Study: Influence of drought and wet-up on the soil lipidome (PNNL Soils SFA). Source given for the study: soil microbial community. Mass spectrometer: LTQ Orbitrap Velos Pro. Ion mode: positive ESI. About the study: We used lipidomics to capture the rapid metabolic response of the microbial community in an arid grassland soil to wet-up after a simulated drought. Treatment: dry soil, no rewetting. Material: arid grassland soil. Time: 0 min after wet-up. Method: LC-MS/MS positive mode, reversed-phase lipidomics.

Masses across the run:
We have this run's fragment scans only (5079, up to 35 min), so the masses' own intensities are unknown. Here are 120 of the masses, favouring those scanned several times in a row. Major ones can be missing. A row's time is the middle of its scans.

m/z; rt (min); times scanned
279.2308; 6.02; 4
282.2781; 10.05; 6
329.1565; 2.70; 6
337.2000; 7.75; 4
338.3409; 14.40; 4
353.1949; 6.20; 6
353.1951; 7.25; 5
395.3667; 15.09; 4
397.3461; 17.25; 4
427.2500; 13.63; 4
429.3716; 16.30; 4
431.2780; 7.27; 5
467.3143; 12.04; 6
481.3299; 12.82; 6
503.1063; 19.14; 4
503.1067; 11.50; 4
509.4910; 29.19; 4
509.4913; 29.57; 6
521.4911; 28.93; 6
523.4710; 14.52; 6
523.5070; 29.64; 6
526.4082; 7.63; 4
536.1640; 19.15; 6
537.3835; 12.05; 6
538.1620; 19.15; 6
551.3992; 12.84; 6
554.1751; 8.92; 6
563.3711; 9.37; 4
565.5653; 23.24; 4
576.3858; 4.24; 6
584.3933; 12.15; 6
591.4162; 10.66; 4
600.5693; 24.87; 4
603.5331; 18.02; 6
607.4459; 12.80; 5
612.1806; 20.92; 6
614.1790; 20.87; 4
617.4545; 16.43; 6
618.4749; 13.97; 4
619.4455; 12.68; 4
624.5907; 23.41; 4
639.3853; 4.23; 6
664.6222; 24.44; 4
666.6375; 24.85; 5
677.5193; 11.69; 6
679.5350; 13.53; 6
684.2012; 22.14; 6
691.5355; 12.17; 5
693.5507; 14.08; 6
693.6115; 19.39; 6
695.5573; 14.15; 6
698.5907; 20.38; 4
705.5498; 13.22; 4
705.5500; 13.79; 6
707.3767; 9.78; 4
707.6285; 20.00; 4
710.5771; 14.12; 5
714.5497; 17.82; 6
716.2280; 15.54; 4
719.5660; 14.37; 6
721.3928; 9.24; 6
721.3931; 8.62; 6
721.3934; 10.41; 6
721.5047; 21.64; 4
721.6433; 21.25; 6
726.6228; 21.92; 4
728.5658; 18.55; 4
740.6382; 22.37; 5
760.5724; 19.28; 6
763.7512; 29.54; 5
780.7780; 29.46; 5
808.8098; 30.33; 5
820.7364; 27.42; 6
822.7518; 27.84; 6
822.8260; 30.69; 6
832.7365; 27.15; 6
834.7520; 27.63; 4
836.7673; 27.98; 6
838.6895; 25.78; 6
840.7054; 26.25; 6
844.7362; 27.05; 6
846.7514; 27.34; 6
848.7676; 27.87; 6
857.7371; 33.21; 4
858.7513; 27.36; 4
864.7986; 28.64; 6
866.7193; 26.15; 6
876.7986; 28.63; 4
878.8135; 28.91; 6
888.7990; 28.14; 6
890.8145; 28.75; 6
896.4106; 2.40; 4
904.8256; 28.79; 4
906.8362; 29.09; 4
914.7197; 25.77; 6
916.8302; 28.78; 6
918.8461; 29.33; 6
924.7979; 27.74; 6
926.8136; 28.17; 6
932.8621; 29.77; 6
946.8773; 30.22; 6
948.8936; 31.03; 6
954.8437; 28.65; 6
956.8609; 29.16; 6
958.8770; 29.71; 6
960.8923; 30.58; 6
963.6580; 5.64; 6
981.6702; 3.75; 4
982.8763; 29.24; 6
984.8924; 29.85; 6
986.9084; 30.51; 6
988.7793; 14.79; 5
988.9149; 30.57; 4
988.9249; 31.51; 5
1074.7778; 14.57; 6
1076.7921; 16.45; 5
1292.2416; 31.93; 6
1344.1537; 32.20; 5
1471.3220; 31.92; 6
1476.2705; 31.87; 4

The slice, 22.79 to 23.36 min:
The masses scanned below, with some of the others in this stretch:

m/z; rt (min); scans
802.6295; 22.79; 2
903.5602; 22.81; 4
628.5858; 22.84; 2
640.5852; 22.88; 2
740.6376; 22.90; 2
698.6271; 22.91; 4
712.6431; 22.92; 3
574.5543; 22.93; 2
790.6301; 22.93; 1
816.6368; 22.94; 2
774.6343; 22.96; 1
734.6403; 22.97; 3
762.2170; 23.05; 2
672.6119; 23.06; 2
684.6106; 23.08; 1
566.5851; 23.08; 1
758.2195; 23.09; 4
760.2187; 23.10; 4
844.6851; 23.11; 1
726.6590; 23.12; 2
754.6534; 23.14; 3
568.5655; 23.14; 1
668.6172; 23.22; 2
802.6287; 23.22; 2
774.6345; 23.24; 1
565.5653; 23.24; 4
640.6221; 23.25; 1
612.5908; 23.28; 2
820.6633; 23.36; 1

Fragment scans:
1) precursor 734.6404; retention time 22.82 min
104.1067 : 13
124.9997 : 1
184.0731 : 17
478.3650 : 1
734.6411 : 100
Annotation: Tentatively the lipid PC O-34:0 (C42H88NO6P, [M+H]+).

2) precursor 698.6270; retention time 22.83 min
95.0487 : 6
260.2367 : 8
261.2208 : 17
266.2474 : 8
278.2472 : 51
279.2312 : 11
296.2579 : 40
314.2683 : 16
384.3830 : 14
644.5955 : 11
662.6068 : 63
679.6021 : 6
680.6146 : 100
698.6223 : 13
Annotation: Precursor loses 2 H2O to 662.6068, 3 H2O to 644.5955. Likely formula C42H83NO6 ([M+H]+, ion C42H84NO6+).

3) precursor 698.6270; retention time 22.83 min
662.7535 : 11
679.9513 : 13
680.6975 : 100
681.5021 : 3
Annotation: Tentative composition C42H84NO6+. Much of the strong signal is not assigned to this ion.

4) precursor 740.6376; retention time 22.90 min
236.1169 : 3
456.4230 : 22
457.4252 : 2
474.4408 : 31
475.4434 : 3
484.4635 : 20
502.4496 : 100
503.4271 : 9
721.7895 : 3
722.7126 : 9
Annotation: Ion formula C44H86NO7+; adduct and structure open. This scan alone may not settle the call.

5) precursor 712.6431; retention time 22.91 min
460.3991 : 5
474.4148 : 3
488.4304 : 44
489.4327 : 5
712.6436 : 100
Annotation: Tentative composition C43H86NO6+.

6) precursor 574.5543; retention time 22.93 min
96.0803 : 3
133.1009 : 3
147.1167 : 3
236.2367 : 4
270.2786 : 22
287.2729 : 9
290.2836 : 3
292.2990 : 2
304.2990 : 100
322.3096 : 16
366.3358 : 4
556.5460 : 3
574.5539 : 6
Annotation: Fragment formulas: 366.3358 C23H44NO2+, 322.3096 C21H40NO+, 304.2990 C21H38N+, 287.2729 C21H35+, 270.2786 C17H36NO+. Ion formula C38H72NO2+; adduct and structure open.

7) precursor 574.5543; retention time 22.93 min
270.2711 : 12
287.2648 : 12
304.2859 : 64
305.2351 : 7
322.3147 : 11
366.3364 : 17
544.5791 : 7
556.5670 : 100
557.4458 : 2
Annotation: Ion formula C38H72NO2+; adduct and structure open. This scan alone may not settle the call. Much of the strong signal is not assigned to this ion.

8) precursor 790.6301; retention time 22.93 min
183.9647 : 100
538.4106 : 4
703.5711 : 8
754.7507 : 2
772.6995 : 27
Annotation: Ion formula C44H89NO8P+; adduct and structure open. This scan alone may not settle the call.

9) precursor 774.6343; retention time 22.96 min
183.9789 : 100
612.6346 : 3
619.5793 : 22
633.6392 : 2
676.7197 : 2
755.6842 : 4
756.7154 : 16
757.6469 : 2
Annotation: Tentative composition C44H89NO7P+. This scan alone may not settle the call.

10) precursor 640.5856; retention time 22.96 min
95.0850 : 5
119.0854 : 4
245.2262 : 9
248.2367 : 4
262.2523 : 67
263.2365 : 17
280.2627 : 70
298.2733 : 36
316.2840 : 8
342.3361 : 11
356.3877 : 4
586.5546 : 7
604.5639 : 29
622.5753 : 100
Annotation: Precursor loses H2O to 622.5753, 2 H2O to 604.5639. Tentatively the lipid Cer 39:1;O4 (C39H77NO5, [M+H]+).

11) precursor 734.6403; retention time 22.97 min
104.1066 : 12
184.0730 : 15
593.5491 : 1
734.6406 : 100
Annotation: Tentatively the lipid PC O-34:0 (C42H88NO6P, [M+H]+).

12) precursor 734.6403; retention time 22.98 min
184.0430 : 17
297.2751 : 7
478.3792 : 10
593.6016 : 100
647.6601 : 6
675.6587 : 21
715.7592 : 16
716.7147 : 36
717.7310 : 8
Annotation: Tentative composition C42H89NO6P+. This scan alone may not settle the call.

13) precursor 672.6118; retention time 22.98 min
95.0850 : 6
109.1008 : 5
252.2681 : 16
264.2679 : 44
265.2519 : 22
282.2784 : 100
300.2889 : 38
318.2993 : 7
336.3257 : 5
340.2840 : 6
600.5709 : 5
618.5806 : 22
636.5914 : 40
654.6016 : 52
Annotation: Precursor loses H2O to 654.6016, 2 H2O to 636.5914, 3 H2O to 618.5806. Tentatively the lipid Cer 40:0;O5 (C40H81NO6, [M+H]+).

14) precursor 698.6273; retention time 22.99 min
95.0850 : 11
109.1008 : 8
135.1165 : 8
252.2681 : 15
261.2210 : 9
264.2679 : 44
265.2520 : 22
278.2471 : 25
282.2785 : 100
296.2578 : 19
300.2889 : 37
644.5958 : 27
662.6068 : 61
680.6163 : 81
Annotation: Precursor loses H2O to 680.6163, 2 H2O to 662.6068, 3 H2O to 644.5958. Likely formula C42H83NO6 ([M+H]+, ion C42H84NO6+).

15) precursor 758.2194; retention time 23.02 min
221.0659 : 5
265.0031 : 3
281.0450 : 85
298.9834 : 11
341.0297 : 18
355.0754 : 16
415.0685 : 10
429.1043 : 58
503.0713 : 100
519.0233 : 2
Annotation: Reads as siloxane background ion. This scan alone may not settle the call.

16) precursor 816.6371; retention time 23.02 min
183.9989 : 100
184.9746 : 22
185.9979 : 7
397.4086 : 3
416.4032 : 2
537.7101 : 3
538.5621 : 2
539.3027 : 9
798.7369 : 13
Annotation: Tentative composition C46H89NO8P+. The selected precursor is its M+2 isotope peak.

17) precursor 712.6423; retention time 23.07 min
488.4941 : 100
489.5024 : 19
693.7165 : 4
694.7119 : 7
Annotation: Candidate ion formulas, none certain: C43H86NO6+ 0.58. Top candidate: [M+NH4]+ of C43H82O6. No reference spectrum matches.

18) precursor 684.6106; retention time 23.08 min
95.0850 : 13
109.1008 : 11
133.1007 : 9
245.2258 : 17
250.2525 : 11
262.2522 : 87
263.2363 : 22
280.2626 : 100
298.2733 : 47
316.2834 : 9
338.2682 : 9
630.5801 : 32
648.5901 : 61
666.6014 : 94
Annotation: Precursor loses H2O to 666.6014, 2 H2O to 648.5901, 3 H2O to 630.5801. Tentatively the lipid Cer 41:1;O5 (C41H81NO6, [M+H]+).

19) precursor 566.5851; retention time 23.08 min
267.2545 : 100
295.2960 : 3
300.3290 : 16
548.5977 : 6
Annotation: Tentative composition C37H76NO2+. This scan alone may not settle the call.

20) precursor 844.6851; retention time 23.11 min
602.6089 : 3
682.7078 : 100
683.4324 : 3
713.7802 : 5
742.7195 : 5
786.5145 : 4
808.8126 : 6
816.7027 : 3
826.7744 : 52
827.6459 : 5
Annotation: Likely the lipid HexCer 42:1;O4 (C48H93NO10, [M+H]+). This scan alone may not settle the call.

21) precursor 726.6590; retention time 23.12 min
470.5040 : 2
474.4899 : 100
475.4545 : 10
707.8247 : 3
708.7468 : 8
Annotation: Ion formula C44H88NO6+; adduct and structure open. This scan alone may not settle the call.

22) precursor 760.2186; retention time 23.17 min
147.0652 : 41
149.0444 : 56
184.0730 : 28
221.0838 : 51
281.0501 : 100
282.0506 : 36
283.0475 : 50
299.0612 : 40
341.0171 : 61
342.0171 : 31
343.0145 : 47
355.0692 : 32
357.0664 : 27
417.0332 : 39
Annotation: By mass alone: 149.0444 C5H9O5+, 147.0652 C6H11O4+. No formula scored well. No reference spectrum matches.

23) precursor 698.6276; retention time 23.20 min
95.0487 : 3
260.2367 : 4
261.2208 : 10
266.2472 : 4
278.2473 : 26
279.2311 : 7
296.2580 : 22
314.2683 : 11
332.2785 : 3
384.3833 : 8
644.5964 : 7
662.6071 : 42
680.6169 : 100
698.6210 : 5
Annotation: Precursor loses H2O to 680.6169, 2 H2O to 662.6071. Fragments: 680.6169 C42H82NO5+, 662.6071 C42H80NO4+. Likely formula C42H83NO6 ([M+H]+, ion C42H84NO6+).

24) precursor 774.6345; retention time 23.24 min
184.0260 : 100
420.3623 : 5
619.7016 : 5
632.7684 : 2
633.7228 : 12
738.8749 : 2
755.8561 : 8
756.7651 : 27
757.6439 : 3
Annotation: Tentative composition C44H89NO7P+. This scan alone may not settle the call. Much of the strong signal is not assigned to this ion.

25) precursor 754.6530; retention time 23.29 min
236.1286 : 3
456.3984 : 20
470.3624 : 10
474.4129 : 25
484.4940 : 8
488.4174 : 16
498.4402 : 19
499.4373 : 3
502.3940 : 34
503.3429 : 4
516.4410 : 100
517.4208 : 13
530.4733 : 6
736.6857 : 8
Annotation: Ion formula C45H88NO7+; adduct and structure open. This scan alone may not settle the call.

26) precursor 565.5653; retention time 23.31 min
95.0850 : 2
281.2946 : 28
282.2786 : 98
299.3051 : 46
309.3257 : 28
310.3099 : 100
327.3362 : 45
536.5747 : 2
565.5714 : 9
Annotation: [M+H]+ of C36H72N2O2; probably N-[2-(hexadecanoylamino)ethyl]octadecanamide, CCCCCCCCCCCCCCCCCC(=O)NCCNC(=O)CCCCCCCCCCCCCCC or a near isomer.

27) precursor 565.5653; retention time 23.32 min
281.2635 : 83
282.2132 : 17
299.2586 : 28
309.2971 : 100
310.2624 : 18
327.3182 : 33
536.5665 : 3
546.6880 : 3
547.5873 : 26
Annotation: Ion formula C36H73N2O2+; adduct and structure open. This scan alone may not settle the call. Much of the strong signal is not assigned to this ion.

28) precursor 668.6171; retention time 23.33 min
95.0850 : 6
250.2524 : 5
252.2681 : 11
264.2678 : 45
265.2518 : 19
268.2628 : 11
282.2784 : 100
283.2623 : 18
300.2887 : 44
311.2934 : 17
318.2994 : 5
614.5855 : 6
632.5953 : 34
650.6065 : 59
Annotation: Lipid Cer 41:1;O4 (C41H81NO5, [M+H]+); chains and positions are not fixed.

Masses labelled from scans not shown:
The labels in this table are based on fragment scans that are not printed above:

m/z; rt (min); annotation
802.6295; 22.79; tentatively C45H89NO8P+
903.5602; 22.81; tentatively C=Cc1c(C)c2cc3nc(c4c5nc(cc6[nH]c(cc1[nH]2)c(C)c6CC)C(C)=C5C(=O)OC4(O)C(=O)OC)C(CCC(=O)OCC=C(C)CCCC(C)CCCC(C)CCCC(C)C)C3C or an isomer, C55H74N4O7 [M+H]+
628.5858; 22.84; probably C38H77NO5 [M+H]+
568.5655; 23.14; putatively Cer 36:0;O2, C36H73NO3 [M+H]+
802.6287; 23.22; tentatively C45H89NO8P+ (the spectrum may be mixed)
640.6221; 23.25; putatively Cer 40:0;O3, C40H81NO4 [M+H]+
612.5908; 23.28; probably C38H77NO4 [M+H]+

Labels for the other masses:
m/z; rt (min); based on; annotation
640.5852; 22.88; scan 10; tentatively Cer 39:1;O4, C39H77NO5 [M+H]+
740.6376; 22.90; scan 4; probably C44H86NO7+
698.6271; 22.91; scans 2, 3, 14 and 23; probably C42H83NO6 [M+H]+
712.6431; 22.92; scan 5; tentatively C43H86NO6+
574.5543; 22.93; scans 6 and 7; C38H72NO2+
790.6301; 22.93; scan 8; probably C44H89NO8P+
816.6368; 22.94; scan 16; perhaps an isotope peak of C46H89NO8P+
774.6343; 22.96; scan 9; tentatively C44H89NO7P+
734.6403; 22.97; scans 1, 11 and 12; tentatively PC O-34:0, C42H88NO6P [M+H]+
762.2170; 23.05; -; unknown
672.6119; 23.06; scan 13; tentatively Cer 40:0;O5, C40H81NO6 [M+H]+
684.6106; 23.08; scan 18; tentatively Cer 41:1;O5, C41H81NO6 [M+H]+
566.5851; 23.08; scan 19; tentatively C37H76NO2+
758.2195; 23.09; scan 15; probably a siloxane background ion
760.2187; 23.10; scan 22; unknown
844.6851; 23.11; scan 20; likely HexCer 42:1;O4, C48H93NO10 [M+H]+
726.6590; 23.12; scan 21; probably C44H88NO6+
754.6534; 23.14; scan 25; probably C45H88NO7+
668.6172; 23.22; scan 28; Cer 41:1;O4, C41H81NO5 [M+H]+
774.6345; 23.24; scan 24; tentatively C44H89NO7P+ (the spectrum may be mixed)
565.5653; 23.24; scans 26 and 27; likely N-[2-(hexadecanoylamino)ethyl]octadecanamide or an isomer, C36H72N2O2 [M+H]+, usually a lab contaminant
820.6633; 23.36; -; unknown